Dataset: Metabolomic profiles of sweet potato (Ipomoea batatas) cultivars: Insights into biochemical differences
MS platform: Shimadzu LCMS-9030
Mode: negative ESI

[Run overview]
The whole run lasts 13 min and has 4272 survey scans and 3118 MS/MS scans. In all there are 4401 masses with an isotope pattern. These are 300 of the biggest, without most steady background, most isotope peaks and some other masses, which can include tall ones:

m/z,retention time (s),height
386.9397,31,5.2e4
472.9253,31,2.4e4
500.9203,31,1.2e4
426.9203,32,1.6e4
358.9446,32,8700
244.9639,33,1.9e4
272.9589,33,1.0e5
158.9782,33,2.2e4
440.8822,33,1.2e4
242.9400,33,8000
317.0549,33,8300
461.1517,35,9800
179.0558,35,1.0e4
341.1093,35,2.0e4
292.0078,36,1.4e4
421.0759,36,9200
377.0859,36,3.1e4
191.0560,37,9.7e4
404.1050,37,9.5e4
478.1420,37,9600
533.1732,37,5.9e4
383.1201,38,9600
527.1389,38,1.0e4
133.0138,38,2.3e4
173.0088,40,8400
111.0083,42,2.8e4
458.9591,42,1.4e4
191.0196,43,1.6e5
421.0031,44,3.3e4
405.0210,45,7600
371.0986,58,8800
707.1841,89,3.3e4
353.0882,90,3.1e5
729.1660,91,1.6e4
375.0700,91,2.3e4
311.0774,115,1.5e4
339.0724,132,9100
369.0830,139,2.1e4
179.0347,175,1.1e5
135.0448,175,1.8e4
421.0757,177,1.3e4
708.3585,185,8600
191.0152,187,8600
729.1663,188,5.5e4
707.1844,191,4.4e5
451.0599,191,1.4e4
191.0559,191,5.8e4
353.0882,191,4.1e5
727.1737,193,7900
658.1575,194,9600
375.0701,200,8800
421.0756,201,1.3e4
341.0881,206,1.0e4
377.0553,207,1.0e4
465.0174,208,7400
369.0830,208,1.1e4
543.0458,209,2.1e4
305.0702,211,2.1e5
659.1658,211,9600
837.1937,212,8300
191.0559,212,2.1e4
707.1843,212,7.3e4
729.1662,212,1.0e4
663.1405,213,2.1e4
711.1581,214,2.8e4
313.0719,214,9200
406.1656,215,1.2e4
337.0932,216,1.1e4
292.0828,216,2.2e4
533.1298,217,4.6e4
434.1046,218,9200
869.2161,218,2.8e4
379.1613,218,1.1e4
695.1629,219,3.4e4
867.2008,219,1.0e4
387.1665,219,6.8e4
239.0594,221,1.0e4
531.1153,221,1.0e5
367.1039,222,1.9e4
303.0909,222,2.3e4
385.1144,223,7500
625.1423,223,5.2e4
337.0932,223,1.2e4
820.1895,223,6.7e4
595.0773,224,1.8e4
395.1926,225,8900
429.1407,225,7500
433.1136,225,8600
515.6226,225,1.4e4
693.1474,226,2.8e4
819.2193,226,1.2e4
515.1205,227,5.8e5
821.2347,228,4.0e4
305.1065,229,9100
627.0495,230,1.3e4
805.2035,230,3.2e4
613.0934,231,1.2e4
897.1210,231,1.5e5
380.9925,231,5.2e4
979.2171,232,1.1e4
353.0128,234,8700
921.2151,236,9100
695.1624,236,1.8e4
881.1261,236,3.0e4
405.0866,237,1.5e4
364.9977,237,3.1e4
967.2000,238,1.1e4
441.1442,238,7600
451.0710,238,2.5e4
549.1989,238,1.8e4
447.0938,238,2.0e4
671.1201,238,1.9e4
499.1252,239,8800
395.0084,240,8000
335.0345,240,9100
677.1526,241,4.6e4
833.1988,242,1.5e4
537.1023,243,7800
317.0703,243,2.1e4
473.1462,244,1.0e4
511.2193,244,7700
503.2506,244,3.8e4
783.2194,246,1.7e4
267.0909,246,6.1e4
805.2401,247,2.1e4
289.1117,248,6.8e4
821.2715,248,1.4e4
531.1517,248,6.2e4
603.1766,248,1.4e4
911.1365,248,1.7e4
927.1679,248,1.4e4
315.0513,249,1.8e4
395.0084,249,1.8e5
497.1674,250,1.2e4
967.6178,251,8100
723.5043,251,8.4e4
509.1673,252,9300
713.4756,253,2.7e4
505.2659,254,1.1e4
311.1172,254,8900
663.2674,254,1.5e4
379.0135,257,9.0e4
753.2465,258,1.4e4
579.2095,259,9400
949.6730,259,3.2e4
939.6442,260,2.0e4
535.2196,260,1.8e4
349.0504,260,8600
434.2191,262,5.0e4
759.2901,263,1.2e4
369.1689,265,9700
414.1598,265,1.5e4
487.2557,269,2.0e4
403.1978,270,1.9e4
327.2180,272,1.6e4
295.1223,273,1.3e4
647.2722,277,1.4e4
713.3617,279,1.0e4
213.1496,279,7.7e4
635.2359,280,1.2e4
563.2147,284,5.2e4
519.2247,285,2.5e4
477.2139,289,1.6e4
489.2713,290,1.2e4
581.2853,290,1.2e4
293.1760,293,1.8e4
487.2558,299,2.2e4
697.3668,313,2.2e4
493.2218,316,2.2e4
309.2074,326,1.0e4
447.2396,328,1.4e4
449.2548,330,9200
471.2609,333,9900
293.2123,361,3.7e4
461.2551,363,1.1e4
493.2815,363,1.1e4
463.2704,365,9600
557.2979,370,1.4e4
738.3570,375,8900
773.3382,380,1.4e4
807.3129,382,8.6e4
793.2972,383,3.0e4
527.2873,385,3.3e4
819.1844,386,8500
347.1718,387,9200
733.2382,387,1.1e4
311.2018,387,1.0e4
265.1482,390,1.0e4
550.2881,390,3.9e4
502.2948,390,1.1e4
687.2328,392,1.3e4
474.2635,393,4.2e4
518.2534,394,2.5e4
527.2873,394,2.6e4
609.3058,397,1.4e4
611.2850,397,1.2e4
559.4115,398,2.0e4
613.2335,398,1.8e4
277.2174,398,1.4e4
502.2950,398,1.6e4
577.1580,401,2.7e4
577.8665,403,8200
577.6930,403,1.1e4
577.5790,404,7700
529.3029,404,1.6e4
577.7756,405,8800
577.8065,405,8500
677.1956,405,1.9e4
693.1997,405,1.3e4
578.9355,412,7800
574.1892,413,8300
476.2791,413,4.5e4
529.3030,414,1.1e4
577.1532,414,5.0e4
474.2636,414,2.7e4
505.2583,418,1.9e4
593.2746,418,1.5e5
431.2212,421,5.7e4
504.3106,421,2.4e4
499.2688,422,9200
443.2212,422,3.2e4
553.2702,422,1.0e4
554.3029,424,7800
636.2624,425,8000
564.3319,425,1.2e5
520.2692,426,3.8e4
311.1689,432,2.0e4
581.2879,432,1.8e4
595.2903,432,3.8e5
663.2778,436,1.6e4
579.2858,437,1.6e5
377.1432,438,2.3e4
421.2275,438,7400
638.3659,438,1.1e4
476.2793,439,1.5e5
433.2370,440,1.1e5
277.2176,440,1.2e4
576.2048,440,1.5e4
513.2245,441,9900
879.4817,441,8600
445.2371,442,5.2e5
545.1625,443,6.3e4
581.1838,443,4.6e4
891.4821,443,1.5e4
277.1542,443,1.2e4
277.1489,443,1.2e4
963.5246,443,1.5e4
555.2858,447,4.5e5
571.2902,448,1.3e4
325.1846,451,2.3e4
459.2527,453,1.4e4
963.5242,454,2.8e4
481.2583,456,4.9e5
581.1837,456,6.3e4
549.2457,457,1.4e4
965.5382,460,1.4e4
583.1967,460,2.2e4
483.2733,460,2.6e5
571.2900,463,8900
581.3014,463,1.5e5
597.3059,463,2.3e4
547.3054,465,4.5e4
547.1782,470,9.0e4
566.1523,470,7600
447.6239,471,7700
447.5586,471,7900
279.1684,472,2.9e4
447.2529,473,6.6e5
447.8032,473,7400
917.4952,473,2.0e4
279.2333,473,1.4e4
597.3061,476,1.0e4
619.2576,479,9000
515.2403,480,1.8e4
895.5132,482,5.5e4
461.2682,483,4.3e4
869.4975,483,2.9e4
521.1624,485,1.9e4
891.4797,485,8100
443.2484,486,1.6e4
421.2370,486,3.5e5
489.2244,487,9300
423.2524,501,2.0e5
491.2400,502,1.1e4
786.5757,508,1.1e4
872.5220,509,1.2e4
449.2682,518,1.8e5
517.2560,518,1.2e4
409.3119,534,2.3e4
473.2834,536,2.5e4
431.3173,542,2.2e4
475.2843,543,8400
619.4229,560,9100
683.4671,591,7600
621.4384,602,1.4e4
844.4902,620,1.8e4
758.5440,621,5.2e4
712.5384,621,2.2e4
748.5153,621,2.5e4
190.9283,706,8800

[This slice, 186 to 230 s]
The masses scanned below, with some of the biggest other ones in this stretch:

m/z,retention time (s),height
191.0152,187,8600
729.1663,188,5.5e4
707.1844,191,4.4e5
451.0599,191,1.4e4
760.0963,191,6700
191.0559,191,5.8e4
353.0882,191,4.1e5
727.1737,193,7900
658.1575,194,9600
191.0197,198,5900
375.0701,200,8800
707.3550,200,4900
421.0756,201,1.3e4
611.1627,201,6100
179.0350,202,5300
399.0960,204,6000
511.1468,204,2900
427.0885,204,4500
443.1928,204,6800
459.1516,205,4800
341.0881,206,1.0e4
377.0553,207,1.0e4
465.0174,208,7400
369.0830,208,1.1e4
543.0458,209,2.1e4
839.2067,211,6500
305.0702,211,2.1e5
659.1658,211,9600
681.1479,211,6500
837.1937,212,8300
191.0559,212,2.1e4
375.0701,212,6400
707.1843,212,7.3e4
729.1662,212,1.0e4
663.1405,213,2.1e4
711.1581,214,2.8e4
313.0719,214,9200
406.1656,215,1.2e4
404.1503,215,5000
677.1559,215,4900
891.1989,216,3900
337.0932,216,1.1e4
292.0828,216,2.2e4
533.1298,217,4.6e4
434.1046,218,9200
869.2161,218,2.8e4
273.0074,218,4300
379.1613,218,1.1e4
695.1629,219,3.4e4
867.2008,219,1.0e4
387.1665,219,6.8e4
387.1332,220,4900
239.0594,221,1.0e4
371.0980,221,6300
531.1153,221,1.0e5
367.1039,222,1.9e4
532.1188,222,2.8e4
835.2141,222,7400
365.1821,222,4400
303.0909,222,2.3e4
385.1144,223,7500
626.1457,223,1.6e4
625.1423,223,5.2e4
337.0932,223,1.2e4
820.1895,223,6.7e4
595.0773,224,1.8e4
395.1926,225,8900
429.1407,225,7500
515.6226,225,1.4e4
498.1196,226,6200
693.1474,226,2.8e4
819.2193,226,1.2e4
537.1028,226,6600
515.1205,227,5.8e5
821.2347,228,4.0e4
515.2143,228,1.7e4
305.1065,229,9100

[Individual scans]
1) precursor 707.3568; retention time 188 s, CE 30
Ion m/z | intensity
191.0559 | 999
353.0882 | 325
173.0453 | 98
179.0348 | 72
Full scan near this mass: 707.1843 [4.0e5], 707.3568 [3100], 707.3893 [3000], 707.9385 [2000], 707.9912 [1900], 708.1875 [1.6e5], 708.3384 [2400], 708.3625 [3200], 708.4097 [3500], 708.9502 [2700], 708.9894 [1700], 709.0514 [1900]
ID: Unassigned. The spectrum may be mixed.

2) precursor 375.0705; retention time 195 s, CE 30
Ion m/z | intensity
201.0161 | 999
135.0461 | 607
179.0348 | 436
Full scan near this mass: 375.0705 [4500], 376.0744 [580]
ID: [M+Na-2H]- of C16H18O9, probably Chlorogenic Acid, O=C(C=Cc1ccc(O)c(O)c1)OC1CC(O)(C(=O)O)CC(O)C1O. Class: Cinnamic acids and derivatives. Another ion of the same compound would help confirm this.
Fragment ions:
m/z 179.0348 C9H7O4- caffeate
m/z 201.0161 C9H6NaO4-

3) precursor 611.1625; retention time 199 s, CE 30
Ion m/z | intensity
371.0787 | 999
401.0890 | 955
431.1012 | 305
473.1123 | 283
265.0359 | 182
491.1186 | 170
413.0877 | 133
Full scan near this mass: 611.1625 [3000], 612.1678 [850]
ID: C27H31O16-; most likely C27H32O16 as [M-H]-. No structure assigned.
Fragment ions:
m/z 265.0359 C12H9O7-
m/z 401.0890 C20H17O9-
m/z 413.0877 C21H17O9-
m/z 473.1123 C16H25O16-
m/z 491.1186 C23H23O12-
Ranked candidates for C27H32O16 [M-H]-:
Hydroxysafflor Yellow A, O=C1C(=C(O)C=Cc2ccc(O)cc2)C(O)=C(C2OC(CO)C(O)C(O)C2O)C(=O)C1(O)C1OC(CO)C(O)C(O)C1O (5%)
O=C(CC(=O)c1c(O)c(C2OC(CO)C(O)C(O)C2O)c(O)c(C2OC(CO)C(O)C(O)C2O)c1O)c1ccc(O)cc1 (4%)
O=C1CC(O)(c2ccc(O)cc2)Oc2c1c(O)c(C1OC(CO)C(O)C(O)C1O)c(O)c2C1OC(CO)C(O)C(O)C1O (4%)
O=C1CC(c2ccc(O)c(O)c2)Oc2c1c(O)c(C1OC(CO)C(O)C(O)C1O)c(O)c2C1OC(CO)C(O)C(O)C1O (in silico) (3%)
something else (84%)

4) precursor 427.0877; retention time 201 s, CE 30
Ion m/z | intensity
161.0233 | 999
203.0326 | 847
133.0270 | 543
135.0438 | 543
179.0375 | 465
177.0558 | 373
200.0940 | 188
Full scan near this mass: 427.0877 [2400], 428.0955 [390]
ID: Ion formula C18H19O12-; adduct and structure open. A better scan would help confirm this. Much of the strong signal is not assigned to this ion.

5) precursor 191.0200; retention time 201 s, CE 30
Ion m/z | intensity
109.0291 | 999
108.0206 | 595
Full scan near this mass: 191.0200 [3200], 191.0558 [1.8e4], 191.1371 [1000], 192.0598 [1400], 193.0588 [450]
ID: Ion formula C6H7O7-; adduct and structure open. A better scan would help confirm this. The spectrum may be mixed.

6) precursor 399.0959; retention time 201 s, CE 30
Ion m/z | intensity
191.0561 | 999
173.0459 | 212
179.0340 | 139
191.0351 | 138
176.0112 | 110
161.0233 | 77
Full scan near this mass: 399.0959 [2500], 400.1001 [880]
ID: Tentative composition C17H19O11-.
Fragment ions:
m/z 161.0233 C9H5O3-
m/z 173.0459 C7H9O5-
m/z 179.0340 C9H7O4-
m/z 191.0351 C10H7O4-
m/z 191.0561 C7H11O6-

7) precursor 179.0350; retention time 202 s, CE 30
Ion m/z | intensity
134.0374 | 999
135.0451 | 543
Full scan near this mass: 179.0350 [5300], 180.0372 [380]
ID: [M-H]- of C9H8O4; probably Caffeic acid, O=C(O)C=Cc1ccc(O)c(O)c1 or a near isomer.
Fragment ions:
m/z 134.0374 C8H6O2-•
m/z 135.0451 C8H7O2-
Ranked candidates for C9H8O4 [M-H]-:
Caffeic acid, O=C(O)C=Cc1ccc(O)c(O)c1 (37%)
something else (63%)

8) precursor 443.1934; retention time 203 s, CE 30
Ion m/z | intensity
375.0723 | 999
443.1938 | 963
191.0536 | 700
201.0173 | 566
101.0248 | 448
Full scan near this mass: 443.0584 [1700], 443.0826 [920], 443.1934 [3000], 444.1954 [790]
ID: Tentative composition C21H31O10-. A better scan would help confirm this. Much of the strong signal is not assigned to this ion.

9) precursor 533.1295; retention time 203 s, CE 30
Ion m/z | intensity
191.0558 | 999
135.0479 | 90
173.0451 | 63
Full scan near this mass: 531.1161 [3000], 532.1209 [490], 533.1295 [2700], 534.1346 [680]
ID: C25H25O13-; most likely C25H26O13 as [M-H]-. No structure assigned. Class: Organooxygen compounds.
Fragment ions:
m/z 173.0451 C7H9O5-
m/z 191.0558 C7H11O6-

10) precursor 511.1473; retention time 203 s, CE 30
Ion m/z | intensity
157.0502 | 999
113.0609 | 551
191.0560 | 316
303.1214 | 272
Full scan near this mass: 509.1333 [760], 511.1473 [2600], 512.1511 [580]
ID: C23H27O13-; most likely C22H26O11 as [M+HCOO]-. No structure assigned. Class: Flavonoids. A better scan would help confirm this.
Fragment ions:
m/z 113.0609 C6H9O2-
m/z 157.0502 C7H9O4-
m/z 191.0560 C7H11O6-
Ranked candidates for C22H26O11 [M+HCOO]-:
COc1cc(C2Oc3cc(O)cc(OC4OC(CO)C(O)C(O)C4O)c3CC2O)ccc1O (in silico) (16%)
Symplocoside, COc1cc(C2Oc3cc(OC4OC(CO)C(O)C(O)C4O)cc(O)c3CC2O)ccc1O (9%)
COc1ccc(C2Oc3cc(OC4OC(CO)C(O)C(O)C4O)cc(O)c3CC2O)cc1O (4%)
something else (71%)

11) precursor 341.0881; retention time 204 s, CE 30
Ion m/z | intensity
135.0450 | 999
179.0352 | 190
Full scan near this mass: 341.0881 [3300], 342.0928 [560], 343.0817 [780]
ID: [M-H]- of C15H18O9; probably Caffeic acid hexoside, O=C(C=Cc1ccc(O)c(O)c1)OC1OC(CO)C(O)C(O)C1O or a near isomer.
Fragment ions:
m/z 135.0450 C8H7O2-
m/z 179.0352 C9H7O4-
Ranked candidates for C15H18O9 [M-H]-:
Caffeic acid hexoside, O=C(C=Cc1ccc(O)c(O)c1)OC1OC(CO)C(O)C(O)C1O (13%)
O=C(C=Cc1ccc(O)c(O)c1)OC1C(O)C(O)C(O)C(O)C1O (5%)
O=CC(OC(=O)C=Cc1ccc(O)c(O)c1)C(O)C(O)C(O)CO (5%)
Glucocaffeic acid, O=C(O)C=Cc1ccc(OC2OC(CO)C(O)C(O)C2O)c(O)c1 (4%)
Caffeic acid 3-glucoside, O=C(O)C=Cc1ccc(O)c(OC2OC(CO)C(O)C(O)C2O)c1 (3%)
something else (70%)

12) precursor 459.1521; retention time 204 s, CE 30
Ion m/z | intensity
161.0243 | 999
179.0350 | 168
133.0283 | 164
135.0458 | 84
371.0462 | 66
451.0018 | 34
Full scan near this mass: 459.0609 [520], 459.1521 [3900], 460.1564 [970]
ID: [M-H]- of C20H28O12; a weak lead is CC(O)(CO)C(O)COC1OC(COC(=O)C=Cc2ccc(O)c(O)c2)C(O)C(O)C1O or something close to it. Class: Fatty Acyls.
Fragment ions:
m/z 135.0458 C8H7O2-
m/z 161.0243 C9H5O3-
m/z 179.0350 C9H7O4-

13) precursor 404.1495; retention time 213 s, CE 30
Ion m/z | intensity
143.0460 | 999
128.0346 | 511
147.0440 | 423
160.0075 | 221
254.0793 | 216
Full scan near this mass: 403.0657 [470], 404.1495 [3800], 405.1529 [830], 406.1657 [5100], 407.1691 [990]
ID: Formula candidates: C16H26N3O7S-, score 0.09. Fragments with one fitting formula: 143.0460 C5H7N2O3-, 128.0346 C5H6NO3-.

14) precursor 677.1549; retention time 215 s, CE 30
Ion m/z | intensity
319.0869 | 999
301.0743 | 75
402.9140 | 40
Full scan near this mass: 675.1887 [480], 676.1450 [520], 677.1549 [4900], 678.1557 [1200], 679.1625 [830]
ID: Tentative composition C27H33O20-. A better scan would help confirm this.
Fragment ions:
m/z 319.0869 C9H19O12-

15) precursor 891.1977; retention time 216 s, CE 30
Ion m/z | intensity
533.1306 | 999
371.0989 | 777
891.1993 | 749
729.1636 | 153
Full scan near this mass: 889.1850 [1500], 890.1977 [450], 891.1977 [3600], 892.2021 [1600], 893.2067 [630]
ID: Tentative composition C41H40NaO21-. Another ion of the same compound would help confirm this.
Fragment ions:
m/z 371.0989 C16H19O10-
m/z 891.1993 precursor

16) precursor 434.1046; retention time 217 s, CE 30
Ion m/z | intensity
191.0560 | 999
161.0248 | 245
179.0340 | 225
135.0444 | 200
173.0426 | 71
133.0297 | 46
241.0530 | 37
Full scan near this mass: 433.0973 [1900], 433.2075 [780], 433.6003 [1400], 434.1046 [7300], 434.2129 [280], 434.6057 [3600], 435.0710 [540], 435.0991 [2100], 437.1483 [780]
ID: Reads as multiply charged ion. Another ion of the same compound would help confirm this.

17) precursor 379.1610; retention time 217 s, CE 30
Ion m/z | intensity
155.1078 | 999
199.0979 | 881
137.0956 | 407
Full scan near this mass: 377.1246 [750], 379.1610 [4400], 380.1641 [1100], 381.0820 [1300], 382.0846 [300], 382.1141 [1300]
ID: C16H27O10-; most likely C16H28O10 as [M-H]-. No structure assigned. Class: Fatty Acyls.
Fragment ions:
m/z 155.1078 C9H15O2-
m/z 199.0979 C10H15O4-

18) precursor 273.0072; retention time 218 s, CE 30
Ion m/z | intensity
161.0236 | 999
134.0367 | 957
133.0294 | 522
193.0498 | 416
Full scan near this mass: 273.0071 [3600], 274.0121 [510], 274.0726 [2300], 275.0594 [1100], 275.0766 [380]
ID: [M-H]- of C10H10O7S; a weak lead is methyl 3-(4-hydroxy-3-sulfooxyphenyl)prop-2-enoate, COC(=O)C=Cc1ccc(O)c(OS(=O)(=O)O)c1 or something close to it. Class: Cinnamic acids and derivatives.
Fragment ions:
m/z 133.0294 C8H5O2-
m/z 134.0367 C8H6O2-•
m/z 161.0236 C9H5O3-
m/z 193.0498 C10H9O4-
Ranked candidates for C10H10O7S [M-H]-:
methyl 3-(4-hydroxy-3-sulfooxyphenyl)prop-2-enoate, COC(=O)C=Cc1ccc(O)c(OS(=O)(=O)O)c1 (8%)
methyl 3-(3-hydroxy-4-sulfooxyphenyl)prop-2-enoate, COC(=O)C=Cc1ccc(OS(=O)(=O)O)c(O)c1 (6%)
something else (86%)

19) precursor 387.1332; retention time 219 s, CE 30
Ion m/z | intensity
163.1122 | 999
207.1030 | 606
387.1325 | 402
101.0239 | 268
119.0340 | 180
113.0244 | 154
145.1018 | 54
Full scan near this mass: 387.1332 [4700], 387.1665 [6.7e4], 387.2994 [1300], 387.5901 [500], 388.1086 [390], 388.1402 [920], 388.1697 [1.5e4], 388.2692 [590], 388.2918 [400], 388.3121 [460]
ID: Fragments with one fitting formula: 145.1018 C11H13-, 113.0244 C5H5O3-, 101.0239 C4H5O3-. Often a marker: 113.0244 (hexuronic acid or hexose fragment); isomers are possible. The spectrum may be mixed.

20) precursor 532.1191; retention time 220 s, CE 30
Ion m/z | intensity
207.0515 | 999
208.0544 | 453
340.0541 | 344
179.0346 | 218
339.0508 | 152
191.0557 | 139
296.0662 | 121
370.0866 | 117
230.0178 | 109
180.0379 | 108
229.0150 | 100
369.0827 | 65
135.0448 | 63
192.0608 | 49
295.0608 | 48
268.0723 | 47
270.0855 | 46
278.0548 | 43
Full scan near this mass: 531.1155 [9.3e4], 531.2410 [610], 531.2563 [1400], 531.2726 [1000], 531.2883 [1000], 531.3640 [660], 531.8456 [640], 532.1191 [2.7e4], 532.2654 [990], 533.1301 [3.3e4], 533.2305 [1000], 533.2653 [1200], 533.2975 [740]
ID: C25H23O13-; most likely C25H24O13 as [M-H]-. No structure assigned. What was isolated is the M+1 isotope of that ion.

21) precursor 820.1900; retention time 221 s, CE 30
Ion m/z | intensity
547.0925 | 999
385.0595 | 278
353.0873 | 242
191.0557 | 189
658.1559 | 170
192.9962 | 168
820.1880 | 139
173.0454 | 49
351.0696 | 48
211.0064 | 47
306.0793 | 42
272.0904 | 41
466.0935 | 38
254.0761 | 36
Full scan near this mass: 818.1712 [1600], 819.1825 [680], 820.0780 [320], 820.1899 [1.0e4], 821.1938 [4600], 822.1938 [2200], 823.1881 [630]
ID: Tentative composition C35H38N3O18S-.
Fragment ions:
m/z 173.0454 C7H9O5-
m/z 191.0557 C7H11O6-
m/z 192.9962 C9H5O3S-
m/z 211.0064 C9H7O4S-
m/z 820.1880 precursor

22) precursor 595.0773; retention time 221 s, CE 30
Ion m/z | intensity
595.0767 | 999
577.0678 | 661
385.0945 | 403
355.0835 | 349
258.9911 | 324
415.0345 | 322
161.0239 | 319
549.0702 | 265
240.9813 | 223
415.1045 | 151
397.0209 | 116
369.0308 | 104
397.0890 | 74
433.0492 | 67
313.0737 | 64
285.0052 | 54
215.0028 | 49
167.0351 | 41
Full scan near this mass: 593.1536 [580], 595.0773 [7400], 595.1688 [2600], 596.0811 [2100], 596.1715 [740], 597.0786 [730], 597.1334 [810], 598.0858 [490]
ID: Ion formula C25H23O15S-; adduct and structure open.
Fragment ions:
m/z 161.0239 C9H5O3-
m/z 167.0351 C8H7O4-
m/z 240.9813 C9H5O6S-
m/z 258.9911 C9H7O7S-
m/z 313.0737 C14H17O6S-
m/z 355.0835 C19H15O7-
m/z 369.0308 C11H13O14-
m/z 415.0345 C16H15O11S-
m/z 415.1045 C21H19O9-
m/z 549.0702 C24H21O13S-
m/z 595.0767 precursor

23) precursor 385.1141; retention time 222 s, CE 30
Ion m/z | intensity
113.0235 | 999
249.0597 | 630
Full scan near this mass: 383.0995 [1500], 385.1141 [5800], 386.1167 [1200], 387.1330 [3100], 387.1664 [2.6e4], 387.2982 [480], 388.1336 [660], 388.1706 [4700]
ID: Tentative composition C17H21O10-. A better scan would help confirm this.
Fragment ions:
m/z 113.0235 C5H5O3-

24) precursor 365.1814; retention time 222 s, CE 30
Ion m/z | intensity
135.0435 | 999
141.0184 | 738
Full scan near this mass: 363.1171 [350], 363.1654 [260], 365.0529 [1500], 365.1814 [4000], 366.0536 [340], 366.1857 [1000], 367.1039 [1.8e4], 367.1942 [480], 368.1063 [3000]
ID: Tentative composition C16H29O9-. A better scan would help confirm this. Much of the strong signal is not assigned to this ion.

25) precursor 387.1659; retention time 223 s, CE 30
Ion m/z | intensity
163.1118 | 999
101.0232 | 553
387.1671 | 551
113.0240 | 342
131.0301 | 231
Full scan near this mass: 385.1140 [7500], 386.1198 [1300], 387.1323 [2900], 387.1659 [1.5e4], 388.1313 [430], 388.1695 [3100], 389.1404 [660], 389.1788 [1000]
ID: [M-H]- of C18H28O9; a weak lead is 12:4+3O fatty acyl hexoside, O=C(O)CC1CCC(=O)C1CC=CCCOC1OC(CO)C(O)C(O)C1O or something close to it. Class: Fatty Acyls. A better scan would help confirm this.
Fragment ions:
m/z 113.0240 C5H5O3-
m/z 163.1118 C11H15O-
m/z 387.1671 precursor
Ranked candidates for C18H28O9 [M-H]-:
12:4+3O fatty acyl hexoside, O=C(O)CC1CCC(=O)C1CC=CCCOC1OC(CO)C(O)C(O)C1O (10%)
CC=CC(CC1C(=O)CCC1CC(=O)O)OC1OC(CO)C(O)C(O)C1O (3%)
something else (87%)

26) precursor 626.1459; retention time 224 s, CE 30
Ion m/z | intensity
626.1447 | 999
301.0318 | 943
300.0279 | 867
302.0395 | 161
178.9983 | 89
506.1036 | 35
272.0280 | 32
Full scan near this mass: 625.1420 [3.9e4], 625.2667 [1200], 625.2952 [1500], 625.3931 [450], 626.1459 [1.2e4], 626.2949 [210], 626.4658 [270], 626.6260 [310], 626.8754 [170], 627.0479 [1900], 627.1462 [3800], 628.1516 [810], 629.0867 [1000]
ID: Ion formula C27H29O17-; adduct and structure open. What was isolated is the M+1 isotope of that ion.

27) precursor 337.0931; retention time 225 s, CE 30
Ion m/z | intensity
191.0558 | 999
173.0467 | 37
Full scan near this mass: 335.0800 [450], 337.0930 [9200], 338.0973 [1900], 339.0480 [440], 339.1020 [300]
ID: [M-H]- of C16H18O8; probably O=C(C=Cc1ccc(O)cc1)OC1CC(O)(C(=O)O)CC(O)C1O or a near isomer. Class: Organooxygen compounds.
Fragment ions:
m/z 191.0558 C7H11O6-
Ranked candidates for C16H18O8 [M-H]-:
O=C(C=Cc1ccc(O)cc1)OC1CC(O)(C(=O)O)CC(O)C1O (28%)
O=C(C=Cc1ccc(O)cc1)OC1(C(=O)O)CC(O)C(O)C(O)C1 (13%)
4-P-Coumaroylquinic acid, O=C(C=Cc1ccc(O)cc1)OC1C(O)CC(O)(C(=O)O)CC1O (3%)
O=C(C=Cc1ccc(O)cc1)OC(=O)C1(O)CC(O)C(O)C(O)C1 (3%)
something else (53%)

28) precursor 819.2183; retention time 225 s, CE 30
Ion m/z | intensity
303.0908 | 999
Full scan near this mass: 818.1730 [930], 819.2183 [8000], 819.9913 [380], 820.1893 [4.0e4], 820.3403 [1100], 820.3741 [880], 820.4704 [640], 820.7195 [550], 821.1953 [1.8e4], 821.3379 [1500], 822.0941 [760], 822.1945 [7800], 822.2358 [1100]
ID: Tentative composition C34H43O23-. A better scan would help confirm this.

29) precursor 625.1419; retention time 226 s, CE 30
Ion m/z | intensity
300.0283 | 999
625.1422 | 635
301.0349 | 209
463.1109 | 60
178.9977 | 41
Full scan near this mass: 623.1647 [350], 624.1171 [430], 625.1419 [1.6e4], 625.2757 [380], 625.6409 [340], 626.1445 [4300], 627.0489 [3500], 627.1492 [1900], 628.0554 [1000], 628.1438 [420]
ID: [M-H]- of C27H30O17; probably Quercetin 3-O-sophoroside, O=c1c(OC2OC(CO)C(O)C(O)C2OC2OC(CO)C(O)C(O)C2O)c(-c2ccc(O)c(O)c2)oc2cc(O)cc(O)c12 or a near isomer. Class: Flavonoids.
Fragment ions:
m/z 300.0283 C15H8O7-•
m/z 301.0349 C15H9O7-
m/z 463.1109 C18H23O14-
m/z 625.1422 precursor
Ranked candidates for C27H30O17 [M-H]-:
Quercetin 3-O-sophoroside, O=c1c(OC2OC(CO)C(O)C(O)C2OC2OC(CO)C(O)C(O)C2O)c(-c2ccc(O)c(O)c2)oc2cc(O)cc(O)c12 (11%)
something else (89%)

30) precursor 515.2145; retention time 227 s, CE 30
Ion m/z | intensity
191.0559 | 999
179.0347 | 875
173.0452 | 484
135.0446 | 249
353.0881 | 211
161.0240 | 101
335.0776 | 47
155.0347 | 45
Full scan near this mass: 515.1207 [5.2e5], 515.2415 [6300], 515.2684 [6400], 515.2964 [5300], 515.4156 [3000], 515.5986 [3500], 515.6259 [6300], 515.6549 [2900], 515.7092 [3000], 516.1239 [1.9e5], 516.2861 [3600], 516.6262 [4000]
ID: Formula candidates: C24H35O12-, score 0.94. If right, neutral C24H36O12, [M-H]-. If C24H35O12-: assigned ions: 353.0881 C16H17O9-, 191.0559 C7H11O6-, 179.0347 C9H7O4-, 173.0452 C7H9O5-, 161.0240 C9H5O3-, 155.0347 C7H7O4-, 135.0446 C8H7O2-. The spectrum may be mixed.

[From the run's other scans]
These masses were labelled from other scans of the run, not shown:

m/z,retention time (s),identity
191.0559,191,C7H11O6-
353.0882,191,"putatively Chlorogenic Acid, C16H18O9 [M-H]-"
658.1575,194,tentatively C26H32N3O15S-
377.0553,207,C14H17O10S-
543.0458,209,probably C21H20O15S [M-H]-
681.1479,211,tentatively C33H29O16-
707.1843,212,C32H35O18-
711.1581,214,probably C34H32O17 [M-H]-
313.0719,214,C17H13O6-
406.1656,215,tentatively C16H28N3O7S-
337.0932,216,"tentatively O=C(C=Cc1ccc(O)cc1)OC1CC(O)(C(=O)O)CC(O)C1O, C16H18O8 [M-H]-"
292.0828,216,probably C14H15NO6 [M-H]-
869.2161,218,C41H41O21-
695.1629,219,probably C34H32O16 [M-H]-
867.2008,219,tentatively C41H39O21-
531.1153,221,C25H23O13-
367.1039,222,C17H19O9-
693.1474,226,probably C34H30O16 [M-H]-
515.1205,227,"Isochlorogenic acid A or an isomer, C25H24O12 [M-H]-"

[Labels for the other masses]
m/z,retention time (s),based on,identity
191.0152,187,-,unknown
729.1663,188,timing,probably [2M+Na-2H]- of the molecule that gives 353.0882 (putatively Chlorogenic Acid)
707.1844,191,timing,probably [2M-H]- of the molecule that gives 353.0882 (putatively Chlorogenic Acid)
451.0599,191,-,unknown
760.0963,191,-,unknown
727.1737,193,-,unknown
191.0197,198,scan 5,probably C6H7O7- (the spectrum may be mixed)
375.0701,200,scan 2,"likely Chlorogenic Acid, C16H18O9 [M+Na-2H]-"
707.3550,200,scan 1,unknown
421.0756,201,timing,probably [M-H+HCOONa]- of the molecule that gives 375.0701 (likely Chlorogenic Acid)
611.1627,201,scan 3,probably C27H32O16 [M-H]-
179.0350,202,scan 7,"likely Caffeic acid or an isomer, C9H8O4 [M-H]-"
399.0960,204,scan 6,tentatively C17H19O11-
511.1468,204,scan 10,probably C22H26O11 [M+HCOO]-
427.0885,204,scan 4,probably C18H19O12- (the spectrum may be mixed)
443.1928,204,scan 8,tentatively C21H31O10- (the spectrum may be mixed)
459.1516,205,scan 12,"tentatively CC(O)(CO)C(O)COC1OC(COC(=O)C=Cc2ccc(O)c(O)c2)C(O)C(O)C1O or an isomer, C20H28O12 [M-H]-"
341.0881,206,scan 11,"likely Caffeic acid hexoside or an isomer, C15H18O9 [M-H]-"
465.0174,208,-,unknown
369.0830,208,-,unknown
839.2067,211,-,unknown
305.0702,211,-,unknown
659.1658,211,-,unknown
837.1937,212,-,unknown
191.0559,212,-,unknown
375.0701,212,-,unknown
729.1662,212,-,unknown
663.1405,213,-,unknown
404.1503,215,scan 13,unknown
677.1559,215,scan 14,tentatively C27H33O20-
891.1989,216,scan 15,tentatively C41H40NaO21-
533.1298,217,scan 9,probably C25H26O13 [M-H]-
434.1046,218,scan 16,probably a multiply charged ion
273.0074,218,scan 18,"tentatively methyl 3-(4-hydroxy-3-sulfooxyphenyl)prop-2-enoate or an isomer, C10H10O7S [M-H]-"
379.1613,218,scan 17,probably C16H28O10 [M-H]-
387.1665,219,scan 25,"tentatively 12:4+3O fatty acyl hexoside or an isomer, C18H28O9 [M-H]-"
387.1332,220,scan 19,unknown
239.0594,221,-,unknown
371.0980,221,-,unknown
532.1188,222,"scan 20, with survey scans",probably an isotope peak of 531.1153
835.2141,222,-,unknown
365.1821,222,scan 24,tentatively C16H29O9- (the spectrum may be mixed)
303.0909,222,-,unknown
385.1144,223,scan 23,tentatively C17H21O10-
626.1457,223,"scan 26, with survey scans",probably an isotope peak of 625.1423
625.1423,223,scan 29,"likely Quercetin 3-O-sophoroside or an isomer, C27H30O17 [M-H]-"
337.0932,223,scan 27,"likely O=C(C=Cc1ccc(O)cc1)OC1CC(O)(C(=O)O)CC(O)C1O or an isomer, C16H18O8 [M-H]-"
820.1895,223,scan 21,tentatively C35H38N3O18S-
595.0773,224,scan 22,C25H23O15S-
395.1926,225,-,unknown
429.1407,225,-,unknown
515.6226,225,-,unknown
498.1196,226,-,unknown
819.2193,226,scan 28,tentatively C34H43O23-
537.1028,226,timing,probably [M+Na-2H]- of the molecule that gives 515.1205 (Isochlorogenic acid A or an isomer)
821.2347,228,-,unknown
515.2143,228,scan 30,unknown
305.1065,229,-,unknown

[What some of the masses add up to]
- At 191 s, 3 masses probably come from one molecule, putatively Chlorogenic Acid (C16H18O9): 353.0882 [M-H]-, 707.1844 [2M-H]- and 729.1663 [2M+Na-2H]-.
- At 200 s, 2 masses probably come from one molecule, likely Chlorogenic Acid (C16H18O9): 375.0701 [M+Na-2H]- and 421.0756 [M-H+HCOONa]-.
- At 227 s, 2 masses probably come from one molecule, Isochlorogenic acid A or an isomer (C25H24O12): 515.1205 [M-H]- and 537.1028 [M+Na-2H]-.